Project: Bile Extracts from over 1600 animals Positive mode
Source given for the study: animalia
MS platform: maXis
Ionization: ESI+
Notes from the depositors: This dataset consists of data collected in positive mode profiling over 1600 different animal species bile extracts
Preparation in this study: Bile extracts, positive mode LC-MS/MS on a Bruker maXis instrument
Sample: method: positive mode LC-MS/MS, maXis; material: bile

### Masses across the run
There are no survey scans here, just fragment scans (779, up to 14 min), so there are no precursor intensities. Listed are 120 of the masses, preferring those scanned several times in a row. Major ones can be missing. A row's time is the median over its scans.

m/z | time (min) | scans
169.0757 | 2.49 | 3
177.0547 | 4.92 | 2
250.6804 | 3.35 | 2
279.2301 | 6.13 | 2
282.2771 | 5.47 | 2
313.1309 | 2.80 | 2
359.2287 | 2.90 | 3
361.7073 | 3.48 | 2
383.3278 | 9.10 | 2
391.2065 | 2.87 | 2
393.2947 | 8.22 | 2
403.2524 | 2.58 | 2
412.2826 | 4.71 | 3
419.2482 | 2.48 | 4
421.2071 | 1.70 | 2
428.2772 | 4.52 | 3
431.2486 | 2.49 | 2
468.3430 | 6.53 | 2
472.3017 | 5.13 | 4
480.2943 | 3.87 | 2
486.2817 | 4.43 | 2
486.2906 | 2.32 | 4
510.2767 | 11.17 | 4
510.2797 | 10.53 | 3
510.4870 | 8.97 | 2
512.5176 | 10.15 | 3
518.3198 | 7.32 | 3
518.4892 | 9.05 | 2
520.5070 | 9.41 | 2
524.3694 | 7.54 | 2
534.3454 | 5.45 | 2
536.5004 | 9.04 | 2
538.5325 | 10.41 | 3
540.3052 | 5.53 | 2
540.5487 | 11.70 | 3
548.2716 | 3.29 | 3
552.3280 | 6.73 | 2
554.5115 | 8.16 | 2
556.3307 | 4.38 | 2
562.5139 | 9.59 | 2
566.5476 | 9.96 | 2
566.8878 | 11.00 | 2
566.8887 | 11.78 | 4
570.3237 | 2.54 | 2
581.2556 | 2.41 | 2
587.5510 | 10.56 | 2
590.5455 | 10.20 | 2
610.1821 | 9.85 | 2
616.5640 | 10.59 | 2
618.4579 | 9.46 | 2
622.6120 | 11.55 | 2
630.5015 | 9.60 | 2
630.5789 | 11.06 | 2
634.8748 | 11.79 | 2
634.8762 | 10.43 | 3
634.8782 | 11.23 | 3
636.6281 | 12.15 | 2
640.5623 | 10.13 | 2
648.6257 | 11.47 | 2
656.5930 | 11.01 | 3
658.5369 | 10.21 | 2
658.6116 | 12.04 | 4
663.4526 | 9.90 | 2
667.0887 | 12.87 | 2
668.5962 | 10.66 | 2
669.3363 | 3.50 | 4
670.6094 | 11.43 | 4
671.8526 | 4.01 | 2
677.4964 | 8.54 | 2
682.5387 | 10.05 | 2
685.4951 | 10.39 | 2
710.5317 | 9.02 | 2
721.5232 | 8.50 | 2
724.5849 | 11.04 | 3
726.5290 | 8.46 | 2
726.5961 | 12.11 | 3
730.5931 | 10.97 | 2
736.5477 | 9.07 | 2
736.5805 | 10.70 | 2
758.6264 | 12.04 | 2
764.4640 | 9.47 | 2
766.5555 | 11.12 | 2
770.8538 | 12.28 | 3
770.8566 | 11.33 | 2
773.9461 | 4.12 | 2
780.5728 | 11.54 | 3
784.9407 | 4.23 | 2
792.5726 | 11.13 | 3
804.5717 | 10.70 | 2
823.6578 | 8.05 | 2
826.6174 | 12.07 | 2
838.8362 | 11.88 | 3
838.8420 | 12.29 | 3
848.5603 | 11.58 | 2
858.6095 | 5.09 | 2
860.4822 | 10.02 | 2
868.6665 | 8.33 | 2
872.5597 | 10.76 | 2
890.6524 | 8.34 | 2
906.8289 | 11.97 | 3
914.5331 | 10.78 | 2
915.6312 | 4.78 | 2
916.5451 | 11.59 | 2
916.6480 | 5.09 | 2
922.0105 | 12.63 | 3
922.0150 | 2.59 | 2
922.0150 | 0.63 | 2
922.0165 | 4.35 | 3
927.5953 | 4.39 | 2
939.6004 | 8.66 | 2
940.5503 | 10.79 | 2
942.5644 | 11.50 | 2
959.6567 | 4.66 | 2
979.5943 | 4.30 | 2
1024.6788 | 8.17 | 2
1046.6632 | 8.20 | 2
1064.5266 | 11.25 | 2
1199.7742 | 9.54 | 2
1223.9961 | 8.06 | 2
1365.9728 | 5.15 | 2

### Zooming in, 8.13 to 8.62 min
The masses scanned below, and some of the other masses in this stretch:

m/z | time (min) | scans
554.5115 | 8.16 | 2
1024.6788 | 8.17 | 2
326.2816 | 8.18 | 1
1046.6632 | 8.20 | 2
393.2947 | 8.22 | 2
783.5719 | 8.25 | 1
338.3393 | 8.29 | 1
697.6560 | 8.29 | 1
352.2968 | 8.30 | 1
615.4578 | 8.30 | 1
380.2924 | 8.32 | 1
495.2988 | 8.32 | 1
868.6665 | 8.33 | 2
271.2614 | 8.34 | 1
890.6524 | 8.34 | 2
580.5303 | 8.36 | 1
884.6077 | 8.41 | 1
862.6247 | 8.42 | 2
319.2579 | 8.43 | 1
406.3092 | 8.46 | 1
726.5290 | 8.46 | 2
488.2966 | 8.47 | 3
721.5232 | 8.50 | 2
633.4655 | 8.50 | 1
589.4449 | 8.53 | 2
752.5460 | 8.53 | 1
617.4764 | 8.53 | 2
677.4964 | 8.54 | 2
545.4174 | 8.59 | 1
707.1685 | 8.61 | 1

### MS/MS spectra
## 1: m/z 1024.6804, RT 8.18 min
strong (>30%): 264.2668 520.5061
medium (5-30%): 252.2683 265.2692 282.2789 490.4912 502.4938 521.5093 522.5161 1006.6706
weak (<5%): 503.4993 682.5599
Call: C52H98NO18+; most likely C52H97NO18 as [M+H]+. No structure assigned. Confidence 0.97. Class: Sphingolipids.
Possible structures for C52H97NO18 [M+H]+ (probability): CCCCCCCCCCCCCC=CC(O)C(COC1OC(CO)C(OC2OC(CO)C(OC3OC(CO)C(O)C(O)C3O)C(O)C2O)C(O)C1O)NC(=O)CCCCCCCCCCCCCCC (0.29); iGb3Cer d18:1/16:0, CCCCCCCCCCCCCC=CC(O)C(COC1OC(CO)C(OC2OC(CO)C(O)C(OC3OC(CO)C(O)C(O)C3O)C2O)C(O)C1O)NC(=O)CCCCCCCCCCCCCCC (0.09); CCCCCCCCCCCCCC=CC(O)C(COC1OC(COC2OC(COC3OC(CO)C(O)C(O)C3O)C(O)C(O)C2O)C(O)C(O)C1O)NC(=O)CCCCCCCCCCCCCCC (0.05); other (0.57)
Peak assignments: 1006.6706 C52H96NO17+ loss of H2O; 682.5599 C40H76NO7+; 502.4938 C34H64NO+; 490.4912 C33H64NO+; 282.2789 C18H36NO+; 264.2668 C18H34N+; 252.2683 C17H34N+

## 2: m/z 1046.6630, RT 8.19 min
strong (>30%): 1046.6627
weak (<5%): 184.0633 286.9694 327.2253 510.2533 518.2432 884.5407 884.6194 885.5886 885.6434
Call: Appears at about the same time as scan 1, and the two masses fit one molecule, C52H97NO18, as [M+H]+ there and [M+Na]+ here. [M+Na]+ of C52H97NO18; a weak lead is CCCCCCCCCCCCCCCCCCCCCCCC=CC(O)C(COC1OC(CO)C(OC2OC(CO)C(OC3OC(CO)C(O)C(O)C3O)C(O)C2O)C(O)C1O)NC(=O)CCCCC or something close to it. This ion alone may not settle the call. Confidence 0.52.
Peak assignments: 1046.6627 C52H97NNaO18+ (precursor); 884.5407 C44H79NNaO15+; 327.2253 C20H32NaO2+

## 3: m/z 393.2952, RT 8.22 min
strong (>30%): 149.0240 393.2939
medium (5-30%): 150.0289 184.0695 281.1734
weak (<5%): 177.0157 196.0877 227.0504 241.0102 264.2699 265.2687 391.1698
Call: Ion formula probably C22H42NaO4+.

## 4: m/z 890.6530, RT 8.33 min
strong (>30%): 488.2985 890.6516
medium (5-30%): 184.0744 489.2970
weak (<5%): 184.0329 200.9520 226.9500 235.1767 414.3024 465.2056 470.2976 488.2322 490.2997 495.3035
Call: Ion formula probably C52H93NO8P+. This scan alone may not settle the call.

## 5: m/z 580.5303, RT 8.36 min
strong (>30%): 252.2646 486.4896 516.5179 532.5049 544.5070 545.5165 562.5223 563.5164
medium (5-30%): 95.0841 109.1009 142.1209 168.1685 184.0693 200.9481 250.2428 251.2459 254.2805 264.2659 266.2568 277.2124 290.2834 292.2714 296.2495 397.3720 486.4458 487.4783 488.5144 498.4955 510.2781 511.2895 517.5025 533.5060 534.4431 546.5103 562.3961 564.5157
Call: Ion formula probably C36H70NO4+. Confidence 0.54.
Peak assignments: 562.5223 C36H68NO3+ loss of H2O; 544.5070 C36H66NO2+ loss of 2 H2O; 532.5049 C35H66NO2+ loss of CH4O2; 517.5025 C35H65O2+ loss of CH5NO2; 516.5179 C35H66NO+ loss of CH2O2 + H2O; 488.5144 C34H66N+ loss of C2H4O4; 486.4896 C30H64NO3+ loss of C6H6O; 486.4458 C29H60NO4+ loss of C7H10; 290.2834 C20H36N+; 277.2124 C18H29O2+; 264.2659 C18H34N+; 142.1209 C8H16NO+; 109.1009 C8H13+; 95.0841 C7H11+

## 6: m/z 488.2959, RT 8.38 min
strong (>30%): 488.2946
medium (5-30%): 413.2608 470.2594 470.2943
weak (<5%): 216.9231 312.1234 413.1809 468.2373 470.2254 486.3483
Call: Ion formula probably C26H43NNaO6+.

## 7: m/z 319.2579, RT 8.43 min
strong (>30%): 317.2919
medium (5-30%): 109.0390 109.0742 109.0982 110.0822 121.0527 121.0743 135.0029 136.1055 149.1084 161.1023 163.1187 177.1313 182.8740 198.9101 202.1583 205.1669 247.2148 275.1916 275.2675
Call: Ion formula probably C19H36NaO2+. This ion alone may not settle the call. Much of the strong signal is not assigned to this ion.

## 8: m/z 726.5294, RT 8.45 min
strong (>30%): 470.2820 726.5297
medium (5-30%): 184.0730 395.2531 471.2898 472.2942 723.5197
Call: Ion formula probably C42H73NNaO7+. This ion alone may not settle the call. Confidence 0.72.
Peak assignments: 726.5297 C42H73NNaO7+ (precursor); 470.2820 C26H41NNaO5+

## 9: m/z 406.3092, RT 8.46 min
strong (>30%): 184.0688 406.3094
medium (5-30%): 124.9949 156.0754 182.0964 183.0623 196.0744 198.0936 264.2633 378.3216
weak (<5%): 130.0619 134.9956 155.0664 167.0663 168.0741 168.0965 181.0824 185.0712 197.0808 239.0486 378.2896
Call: Ion formula probably C28H40NO+. This ion alone may not settle the call.

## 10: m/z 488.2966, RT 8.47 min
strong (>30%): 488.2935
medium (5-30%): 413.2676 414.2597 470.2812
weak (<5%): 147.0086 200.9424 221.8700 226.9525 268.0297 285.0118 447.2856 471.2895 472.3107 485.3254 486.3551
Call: [M+Na]+ of C26H43NO6; a weak lead is glycocholic acid, CC(CCC(=O)NCC(=O)O)C1CCC2C3C(O)CC4CC(O)CCC4(C)C3CC(O)C12C or something close to it. Confidence 0.56.
Possible structures for C26H43NO6 [M+Na]+ (probability): glycocholic acid, CC(CCC(=O)NCC(=O)O)C1CCC2C3C(O)CC4CC(O)CCC4(C)C3CC(O)C12C (0.14); CC(CCC(=O)NCC(=O)O)C1CCC2C3CC(O)C4CC(O)CCC4(C)C3CC(O)C12C (0.05); CC(CCC(=O)O)C1CCC2C3C(O)CC4CC(OC(=O)CN)CCC4(C)C3CC(O)C12C (0.04); glycohyocholic acid, CC(CCC(=O)NCC(=O)O)C1CCC2C3C(O)C(O)C4CC(O)CCC4(C)C3CCC12C (0.03); other (0.74)
Peak assignments: 488.2935 C26H43NNaO6+ (precursor); 470.2812 C26H41NNaO5+ loss of H2O

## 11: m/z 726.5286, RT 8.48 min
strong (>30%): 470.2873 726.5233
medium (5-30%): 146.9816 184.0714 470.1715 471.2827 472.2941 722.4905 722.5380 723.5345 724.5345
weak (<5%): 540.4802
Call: C42H73NNaO7+; most likely C42H73NO7 as [M+Na]+. No structure assigned. This ion alone may not settle the call. Confidence 0.72.
Peak assignments: 726.5233 C42H73NNaO7+ (precursor); 470.2873 C26H41NNaO5+; 184.0714 C10H11NNaO+

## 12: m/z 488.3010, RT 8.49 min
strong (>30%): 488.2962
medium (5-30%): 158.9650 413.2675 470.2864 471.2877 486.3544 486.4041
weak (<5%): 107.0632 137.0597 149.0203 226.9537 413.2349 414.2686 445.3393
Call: Ion formula probably C26H43NNaO6+.

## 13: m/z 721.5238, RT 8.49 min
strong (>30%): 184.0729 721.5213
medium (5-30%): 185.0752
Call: A weak lead: SM 36:6;O2, C41H73N2O6P, [M+H]+. This scan alone may not settle the call. Confidence 0.60.
Peak assignments: 721.5213 C41H74N2O6P+ (precursor); 184.0729 C5H15NO4P+

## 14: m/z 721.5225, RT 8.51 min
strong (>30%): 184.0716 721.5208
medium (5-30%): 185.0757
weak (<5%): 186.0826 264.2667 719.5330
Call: A weak lead: SM 36:6;O2, C41H73N2O6P, [M+H]+. This scan alone may not settle the call. Confidence 0.61.
Peak assignments: 721.5208 C41H74N2O6P+ (precursor); 264.2667 C18H34N+; 184.0716 C5H15NO4P+

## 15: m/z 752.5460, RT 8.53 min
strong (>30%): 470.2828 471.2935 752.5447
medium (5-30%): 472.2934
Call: C44H75NNaO7+; most likely C44H75NO7 as [M+Na]+. No structure assigned. This scan alone may not settle the call. Confidence 0.72.
Possible structures for C44H75NO7 [M+Na]+ (probability): CCCCCCCCC=CCCCCCCCC(=O)OC1CCC2(C)C(C1)CC(O)C1C2CC(O)C2(C)C(C(C)CCC(=O)NCC(=O)O)CCC12 (in silico) (0.10); CCCCCCCCC=CCCCCCCCC(=O)OC1CC2CC(O)CCC2(C)C2CC(O)C3(C)C(C(C)CCC(=O)NCC(=O)O)CCC3C12 (in silico) (0.04); other (0.86)
Peak assignments: 752.5447 C44H75NNaO7+ (precursor); 470.2828 C26H41NNaO5+

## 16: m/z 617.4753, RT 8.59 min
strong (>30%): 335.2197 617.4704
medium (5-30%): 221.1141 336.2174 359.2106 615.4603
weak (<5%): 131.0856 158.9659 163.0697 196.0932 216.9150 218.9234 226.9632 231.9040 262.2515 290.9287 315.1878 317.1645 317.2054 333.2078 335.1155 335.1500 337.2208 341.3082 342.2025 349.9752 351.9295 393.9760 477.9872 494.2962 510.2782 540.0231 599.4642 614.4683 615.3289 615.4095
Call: Ion formula probably C38H65O6+.

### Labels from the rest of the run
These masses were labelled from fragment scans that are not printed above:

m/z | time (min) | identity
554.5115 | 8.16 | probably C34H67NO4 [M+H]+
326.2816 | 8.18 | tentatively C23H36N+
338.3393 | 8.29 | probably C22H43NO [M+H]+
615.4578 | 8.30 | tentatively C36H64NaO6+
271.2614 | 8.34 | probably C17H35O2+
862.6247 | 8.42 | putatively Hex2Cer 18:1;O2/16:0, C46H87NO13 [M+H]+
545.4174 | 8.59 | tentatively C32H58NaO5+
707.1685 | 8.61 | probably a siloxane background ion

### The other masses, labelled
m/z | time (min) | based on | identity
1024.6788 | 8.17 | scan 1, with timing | probably [M+H]+ of the molecule that gives 1046.6632 (C52H97NO18)
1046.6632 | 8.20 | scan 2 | tentatively CCCCCCCCCCCCCCCCCCCCCCCC=CC(O)C(COC1OC(CO)C(OC2OC(CO)C(OC3OC(CO)C(O)C(O)C3O)C(O)C2O)C(O)C1O)NC(=O)CCCCC or an isomer, C52H97NO18 [M+Na]+
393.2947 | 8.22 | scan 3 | tentatively C22H42NaO4+
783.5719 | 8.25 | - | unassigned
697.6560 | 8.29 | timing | probably [2M+Na]+ of the molecule that gives 338.3393 (C22H43NO)
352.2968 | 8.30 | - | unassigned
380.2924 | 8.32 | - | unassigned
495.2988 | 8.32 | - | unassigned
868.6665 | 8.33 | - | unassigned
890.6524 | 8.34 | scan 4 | tentatively C52H93NO8P+
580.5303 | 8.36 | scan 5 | tentatively C36H70NO4+
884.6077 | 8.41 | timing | probably [M+Na]+ of the molecule that gives 862.6247 (putatively Hex2Cer 18:1;O2/16:0)
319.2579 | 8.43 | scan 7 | tentatively C19H36NaO2+ (the spectrum may be mixed)
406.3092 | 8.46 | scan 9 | tentatively C28H40NO+
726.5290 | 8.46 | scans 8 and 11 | probably C42H73NO7 [M+Na]+
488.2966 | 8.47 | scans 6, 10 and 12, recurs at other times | tentatively glycocholic acid or an isomer, C26H43NO6 [M+Na]+ (perhaps background, or a peak's tail)
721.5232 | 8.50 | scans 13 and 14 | tentatively SM 36:6;O2, C41H73N2O6P [M+H]+
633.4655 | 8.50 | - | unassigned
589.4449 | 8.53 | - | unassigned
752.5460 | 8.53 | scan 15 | probably C44H75NO7 [M+Na]+
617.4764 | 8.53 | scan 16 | tentatively C38H65O6+
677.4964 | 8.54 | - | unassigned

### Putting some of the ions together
- At 8.20 min, 2 masses probably come from one molecule, tentatively CCCCCCCCCCCCCCCCCCCCCCCC=CC(O)C(COC1OC(CO)C(OC2OC(CO)C(OC3OC(CO)C(O)C(O)C3O)C(O)C2O)C(O)C1O)NC(=O)CCCCC or an isomer (C52H97NO18): 1046.6632 [M+Na]+ and 1024.6788 [M+H]+.
- At 8.29 min, 2 masses probably come from one molecule, C22H43NO: 338.3393 [M+H]+ and 697.6560 [2M+Na]+.
- At 8.42 min, 2 masses probably come from one molecule, putatively Hex2Cer 18:1;O2/16:0 (C46H87NO13): 862.6247 [M+H]+ and 884.6077 [M+Na]+.